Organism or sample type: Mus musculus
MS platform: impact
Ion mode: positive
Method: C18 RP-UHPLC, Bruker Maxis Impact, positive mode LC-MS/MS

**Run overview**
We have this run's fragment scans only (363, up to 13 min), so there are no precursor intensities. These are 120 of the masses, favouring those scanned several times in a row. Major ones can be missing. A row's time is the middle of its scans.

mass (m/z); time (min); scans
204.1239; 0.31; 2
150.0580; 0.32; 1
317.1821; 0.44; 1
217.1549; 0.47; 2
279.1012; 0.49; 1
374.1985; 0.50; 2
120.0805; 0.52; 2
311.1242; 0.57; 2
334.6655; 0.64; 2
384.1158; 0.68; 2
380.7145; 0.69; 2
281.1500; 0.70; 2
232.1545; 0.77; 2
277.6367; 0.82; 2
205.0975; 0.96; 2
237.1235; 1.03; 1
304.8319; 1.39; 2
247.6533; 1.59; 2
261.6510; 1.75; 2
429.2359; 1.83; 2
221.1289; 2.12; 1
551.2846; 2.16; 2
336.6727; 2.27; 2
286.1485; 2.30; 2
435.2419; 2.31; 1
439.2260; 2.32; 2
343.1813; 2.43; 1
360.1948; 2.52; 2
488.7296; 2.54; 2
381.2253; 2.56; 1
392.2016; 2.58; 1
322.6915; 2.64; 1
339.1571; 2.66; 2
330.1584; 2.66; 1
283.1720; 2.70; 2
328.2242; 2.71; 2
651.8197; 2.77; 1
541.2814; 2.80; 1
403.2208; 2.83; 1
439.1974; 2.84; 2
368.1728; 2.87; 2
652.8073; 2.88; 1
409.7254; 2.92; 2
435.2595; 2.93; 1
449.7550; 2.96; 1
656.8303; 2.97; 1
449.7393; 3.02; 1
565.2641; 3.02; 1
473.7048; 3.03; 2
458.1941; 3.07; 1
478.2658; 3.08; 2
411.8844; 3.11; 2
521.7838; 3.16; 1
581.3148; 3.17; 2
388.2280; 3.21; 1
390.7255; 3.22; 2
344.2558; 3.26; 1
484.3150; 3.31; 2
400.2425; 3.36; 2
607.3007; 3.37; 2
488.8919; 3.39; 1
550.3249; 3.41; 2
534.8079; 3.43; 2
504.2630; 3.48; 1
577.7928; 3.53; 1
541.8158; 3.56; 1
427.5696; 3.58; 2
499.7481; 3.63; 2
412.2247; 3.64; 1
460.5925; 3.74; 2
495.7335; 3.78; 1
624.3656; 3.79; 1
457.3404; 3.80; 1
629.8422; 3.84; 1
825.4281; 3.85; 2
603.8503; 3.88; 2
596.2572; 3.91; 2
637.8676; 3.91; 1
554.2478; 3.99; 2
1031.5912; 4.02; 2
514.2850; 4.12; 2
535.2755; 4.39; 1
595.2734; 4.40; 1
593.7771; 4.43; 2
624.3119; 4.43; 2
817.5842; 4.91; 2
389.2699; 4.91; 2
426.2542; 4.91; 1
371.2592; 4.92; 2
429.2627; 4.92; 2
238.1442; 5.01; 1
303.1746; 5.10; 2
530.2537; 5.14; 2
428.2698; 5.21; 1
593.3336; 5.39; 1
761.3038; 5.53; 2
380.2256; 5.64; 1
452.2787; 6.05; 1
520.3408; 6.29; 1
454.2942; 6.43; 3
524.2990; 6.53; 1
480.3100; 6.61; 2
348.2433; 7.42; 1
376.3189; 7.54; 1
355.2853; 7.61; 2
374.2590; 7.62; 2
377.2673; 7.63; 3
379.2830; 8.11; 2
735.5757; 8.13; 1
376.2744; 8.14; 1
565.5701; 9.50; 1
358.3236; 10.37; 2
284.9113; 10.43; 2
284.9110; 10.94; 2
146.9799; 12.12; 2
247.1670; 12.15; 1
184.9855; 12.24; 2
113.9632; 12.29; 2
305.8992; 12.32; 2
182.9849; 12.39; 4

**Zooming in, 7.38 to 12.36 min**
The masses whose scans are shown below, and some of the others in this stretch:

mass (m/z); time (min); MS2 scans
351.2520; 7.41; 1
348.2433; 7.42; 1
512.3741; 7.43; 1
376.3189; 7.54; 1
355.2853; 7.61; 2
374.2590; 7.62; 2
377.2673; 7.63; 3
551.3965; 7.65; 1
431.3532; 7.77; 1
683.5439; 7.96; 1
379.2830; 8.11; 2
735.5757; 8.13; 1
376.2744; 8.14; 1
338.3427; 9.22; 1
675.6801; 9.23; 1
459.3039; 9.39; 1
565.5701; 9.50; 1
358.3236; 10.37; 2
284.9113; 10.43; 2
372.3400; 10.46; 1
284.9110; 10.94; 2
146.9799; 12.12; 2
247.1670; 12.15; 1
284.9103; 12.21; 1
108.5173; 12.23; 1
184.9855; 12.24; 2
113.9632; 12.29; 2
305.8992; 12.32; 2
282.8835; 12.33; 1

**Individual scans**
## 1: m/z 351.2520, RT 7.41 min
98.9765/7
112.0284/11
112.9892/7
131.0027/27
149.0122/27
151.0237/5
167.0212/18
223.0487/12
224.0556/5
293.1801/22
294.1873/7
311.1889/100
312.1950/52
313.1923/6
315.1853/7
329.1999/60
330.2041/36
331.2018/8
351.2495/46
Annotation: Ion formula C19H36NaO4+; adduct and structure open. This ion alone may not settle the call. Some main peaks are unassigned, so the spectrum may be mixed.

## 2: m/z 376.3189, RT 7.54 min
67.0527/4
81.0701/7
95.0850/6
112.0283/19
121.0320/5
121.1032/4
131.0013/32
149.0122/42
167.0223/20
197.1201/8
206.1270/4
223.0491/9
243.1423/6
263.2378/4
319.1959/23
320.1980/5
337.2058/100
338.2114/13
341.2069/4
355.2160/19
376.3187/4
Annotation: Fragments with one fitting formula: 95.0850 C7H11+, 81.0701 C6H9+. Formula: undetermined. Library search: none.

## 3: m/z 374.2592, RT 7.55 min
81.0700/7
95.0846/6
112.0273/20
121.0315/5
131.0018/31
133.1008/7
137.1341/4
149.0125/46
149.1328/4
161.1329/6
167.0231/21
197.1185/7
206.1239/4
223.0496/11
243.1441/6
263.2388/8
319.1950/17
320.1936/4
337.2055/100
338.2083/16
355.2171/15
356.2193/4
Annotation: Fragments with one fitting formula: 161.1329 C12H17+, 133.1008 C10H13+, 81.0700 C6H9+. Formula: undetermined. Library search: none.

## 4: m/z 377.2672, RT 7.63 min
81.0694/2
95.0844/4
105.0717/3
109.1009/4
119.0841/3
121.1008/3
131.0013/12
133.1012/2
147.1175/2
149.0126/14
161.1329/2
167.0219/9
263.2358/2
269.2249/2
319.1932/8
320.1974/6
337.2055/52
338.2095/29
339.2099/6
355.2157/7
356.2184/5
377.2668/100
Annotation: Tentative composition C21H38NaO4+. This ion alone may not settle the call. Some main peaks are unassigned, so the spectrum may be mixed.

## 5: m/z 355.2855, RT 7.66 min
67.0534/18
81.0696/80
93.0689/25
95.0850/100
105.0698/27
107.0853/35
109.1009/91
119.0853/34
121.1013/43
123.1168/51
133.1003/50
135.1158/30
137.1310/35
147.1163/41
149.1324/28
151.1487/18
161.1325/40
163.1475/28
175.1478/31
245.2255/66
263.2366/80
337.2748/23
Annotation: Likely formula C21H38O4 ([M+H]+, ion C21H39O4+). Estimated probability 0.95.
Fragment ions:
  67.0534: C5H7+
  81.0696: C6H9+
  93.0689: C7H9+
  95.0850: C7H11+
  105.0698: C8H9+
  107.0853: C8H11+
  109.1009: C8H13+
  119.0853: C9H11+
  121.1013: C9H13+
  123.1168: C9H15+
  133.1003: C10H13+
  135.1158: C10H15+
  147.1163: C11H15+
  149.1324: C11H17+
  151.1487: C11H19+
  161.1325: C12H17+
  163.1475: C12H19+ (C9H20O4 lost)
  175.1478: C13H19+
  245.2255: C18H29+
  263.2366: C18H31O+ (C3H8O3 lost)
  337.2748: C21H37O3+ (H2O lost)

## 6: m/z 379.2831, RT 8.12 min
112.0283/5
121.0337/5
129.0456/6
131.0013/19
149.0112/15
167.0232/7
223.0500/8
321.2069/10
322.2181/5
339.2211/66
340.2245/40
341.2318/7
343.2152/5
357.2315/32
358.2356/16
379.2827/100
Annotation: Tentative composition C21H40NaO4+. This ion alone may not settle the call. Some main peaks are unassigned, so the spectrum may be mixed.

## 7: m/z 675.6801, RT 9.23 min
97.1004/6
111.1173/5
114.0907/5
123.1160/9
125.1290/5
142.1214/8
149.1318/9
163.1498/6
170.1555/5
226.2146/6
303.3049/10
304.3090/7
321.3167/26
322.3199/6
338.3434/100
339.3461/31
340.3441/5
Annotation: Ion formula C44H87N2O2+; adduct and structure open. This scan alone may not settle the call.

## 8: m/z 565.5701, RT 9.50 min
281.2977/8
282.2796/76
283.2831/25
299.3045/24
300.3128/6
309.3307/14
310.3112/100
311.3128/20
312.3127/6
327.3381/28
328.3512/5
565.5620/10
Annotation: [M+H]+ of C36H72N2O2; probably N-[2-(hexadecanoylamino)ethyl]octadecanamide, CCCCCCCCCCCCCCCCCC(=O)NCCNC(=O)CCCCCCCCCCCCCCC or a near isomer. Estimated probability 0.73. Class: Fatty Acyls.
Fragment ions:
  282.2796: C18H36NO+
  299.3045: C18H39N2O+
  310.3112: C20H40NO+
  327.3381: C20H43N2O+
  565.5620: C36H73N2O2+ (precursor)

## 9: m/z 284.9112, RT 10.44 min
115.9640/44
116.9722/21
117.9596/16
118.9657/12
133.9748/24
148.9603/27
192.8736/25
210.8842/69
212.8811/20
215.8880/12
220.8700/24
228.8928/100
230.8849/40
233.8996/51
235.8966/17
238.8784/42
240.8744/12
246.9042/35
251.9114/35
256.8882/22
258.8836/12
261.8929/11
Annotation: Likely inorganic or metal-containing ion. Estimated probability 0.80.

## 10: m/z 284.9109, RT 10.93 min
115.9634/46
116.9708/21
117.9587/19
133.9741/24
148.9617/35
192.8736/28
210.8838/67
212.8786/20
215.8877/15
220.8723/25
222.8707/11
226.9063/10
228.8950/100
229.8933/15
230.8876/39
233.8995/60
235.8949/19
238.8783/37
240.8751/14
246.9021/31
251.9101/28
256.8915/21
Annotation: Likely inorganic or metal-containing ion. Estimated probability 0.80.

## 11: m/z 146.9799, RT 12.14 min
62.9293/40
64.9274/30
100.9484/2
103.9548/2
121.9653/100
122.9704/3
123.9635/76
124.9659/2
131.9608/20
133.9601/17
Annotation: Likely inorganic or metal-containing ion. Estimated probability 0.80.

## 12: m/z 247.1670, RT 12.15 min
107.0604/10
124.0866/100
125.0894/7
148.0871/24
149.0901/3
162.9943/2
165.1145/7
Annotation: Tentative composition C12H19N6+. Estimated probability 0.74.
Fragment ions:
  107.0604: C6H7N2+ (C6H12N4 lost)
  124.0866: C6H10N3+ (C6H9N3 lost)
  148.0871: C8H10N3+ (C4H9N3 lost)

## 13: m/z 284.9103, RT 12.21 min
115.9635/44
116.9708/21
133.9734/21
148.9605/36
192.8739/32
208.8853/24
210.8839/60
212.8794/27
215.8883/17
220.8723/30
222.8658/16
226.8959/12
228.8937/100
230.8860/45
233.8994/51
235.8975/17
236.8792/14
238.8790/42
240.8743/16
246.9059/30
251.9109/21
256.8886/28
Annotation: Likely inorganic or metal-containing ion. Estimated probability 0.80.

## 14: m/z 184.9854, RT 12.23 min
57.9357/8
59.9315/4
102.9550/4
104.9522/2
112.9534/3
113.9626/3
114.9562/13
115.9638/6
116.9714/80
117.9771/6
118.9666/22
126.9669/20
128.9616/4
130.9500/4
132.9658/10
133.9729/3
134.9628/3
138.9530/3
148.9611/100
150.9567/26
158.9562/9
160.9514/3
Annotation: Likely inorganic or metal-containing ion. Estimated probability 0.80.

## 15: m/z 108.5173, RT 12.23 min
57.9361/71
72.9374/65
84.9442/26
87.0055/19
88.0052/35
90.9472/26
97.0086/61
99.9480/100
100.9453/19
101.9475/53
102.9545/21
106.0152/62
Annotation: Likely inorganic or metal-containing ion. This scan alone may not settle the call. Estimated probability 0.78.

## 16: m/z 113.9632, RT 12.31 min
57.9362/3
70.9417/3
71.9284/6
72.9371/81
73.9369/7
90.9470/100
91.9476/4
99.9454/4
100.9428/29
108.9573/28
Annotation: Likely inorganic or metal-containing ion. Estimated probability 0.80.

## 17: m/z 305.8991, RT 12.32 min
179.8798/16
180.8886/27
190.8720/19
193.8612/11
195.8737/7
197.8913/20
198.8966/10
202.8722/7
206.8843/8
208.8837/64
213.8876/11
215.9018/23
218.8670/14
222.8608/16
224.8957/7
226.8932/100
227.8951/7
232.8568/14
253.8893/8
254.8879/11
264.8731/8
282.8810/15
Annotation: Likely inorganic or metal-containing ion. Estimated probability 0.80.

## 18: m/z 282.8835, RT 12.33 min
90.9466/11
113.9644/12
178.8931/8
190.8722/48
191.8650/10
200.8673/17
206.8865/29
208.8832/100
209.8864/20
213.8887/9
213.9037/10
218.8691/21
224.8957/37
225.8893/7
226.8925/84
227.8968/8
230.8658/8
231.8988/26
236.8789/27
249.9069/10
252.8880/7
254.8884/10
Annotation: Likely inorganic or metal-containing ion. Estimated probability 0.80.

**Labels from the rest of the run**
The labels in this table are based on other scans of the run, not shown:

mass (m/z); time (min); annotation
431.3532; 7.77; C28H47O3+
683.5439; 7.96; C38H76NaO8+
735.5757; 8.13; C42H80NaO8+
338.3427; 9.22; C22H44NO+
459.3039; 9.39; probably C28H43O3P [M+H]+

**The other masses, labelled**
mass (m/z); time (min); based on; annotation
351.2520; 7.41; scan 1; probably C19H36NaO4+ (the spectrum may be mixed)
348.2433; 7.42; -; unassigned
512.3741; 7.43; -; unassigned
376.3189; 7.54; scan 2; unassigned
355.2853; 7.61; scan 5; probably C21H38O4 [M+H]+
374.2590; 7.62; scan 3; unassigned
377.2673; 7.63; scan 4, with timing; probably [M+Na]+ of the molecule that gives 355.2853 (C21H38O4)
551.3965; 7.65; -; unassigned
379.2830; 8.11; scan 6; tentatively C21H40NaO4+ (the spectrum may be mixed)
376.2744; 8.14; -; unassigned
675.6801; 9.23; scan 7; probably C44H87N2O2+
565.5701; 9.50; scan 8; likely N-[2-(hexadecanoylamino)ethyl]octadecanamide or an isomer, C36H72N2O2 [M+H]+, usually a lab contaminant
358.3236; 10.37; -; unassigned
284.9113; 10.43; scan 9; probably an inorganic or metal-containing ion
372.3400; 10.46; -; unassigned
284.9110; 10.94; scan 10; probably an inorganic or metal-containing ion
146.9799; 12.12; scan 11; probably an inorganic or metal-containing ion
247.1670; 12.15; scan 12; tentatively C12H19N6+
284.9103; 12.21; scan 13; probably an inorganic or metal-containing ion
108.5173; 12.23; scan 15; probably an inorganic or metal-containing ion
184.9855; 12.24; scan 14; probably an inorganic or metal-containing ion
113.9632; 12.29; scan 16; probably an inorganic or metal-containing ion
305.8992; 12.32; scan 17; probably an inorganic or metal-containing ion
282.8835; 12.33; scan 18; probably an inorganic or metal-containing ion

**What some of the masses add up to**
- At 7.61 min, 2 masses probably come from one molecule, C21H38O4: 355.2853 [M+H]+ and 377.2673 [M+Na]+.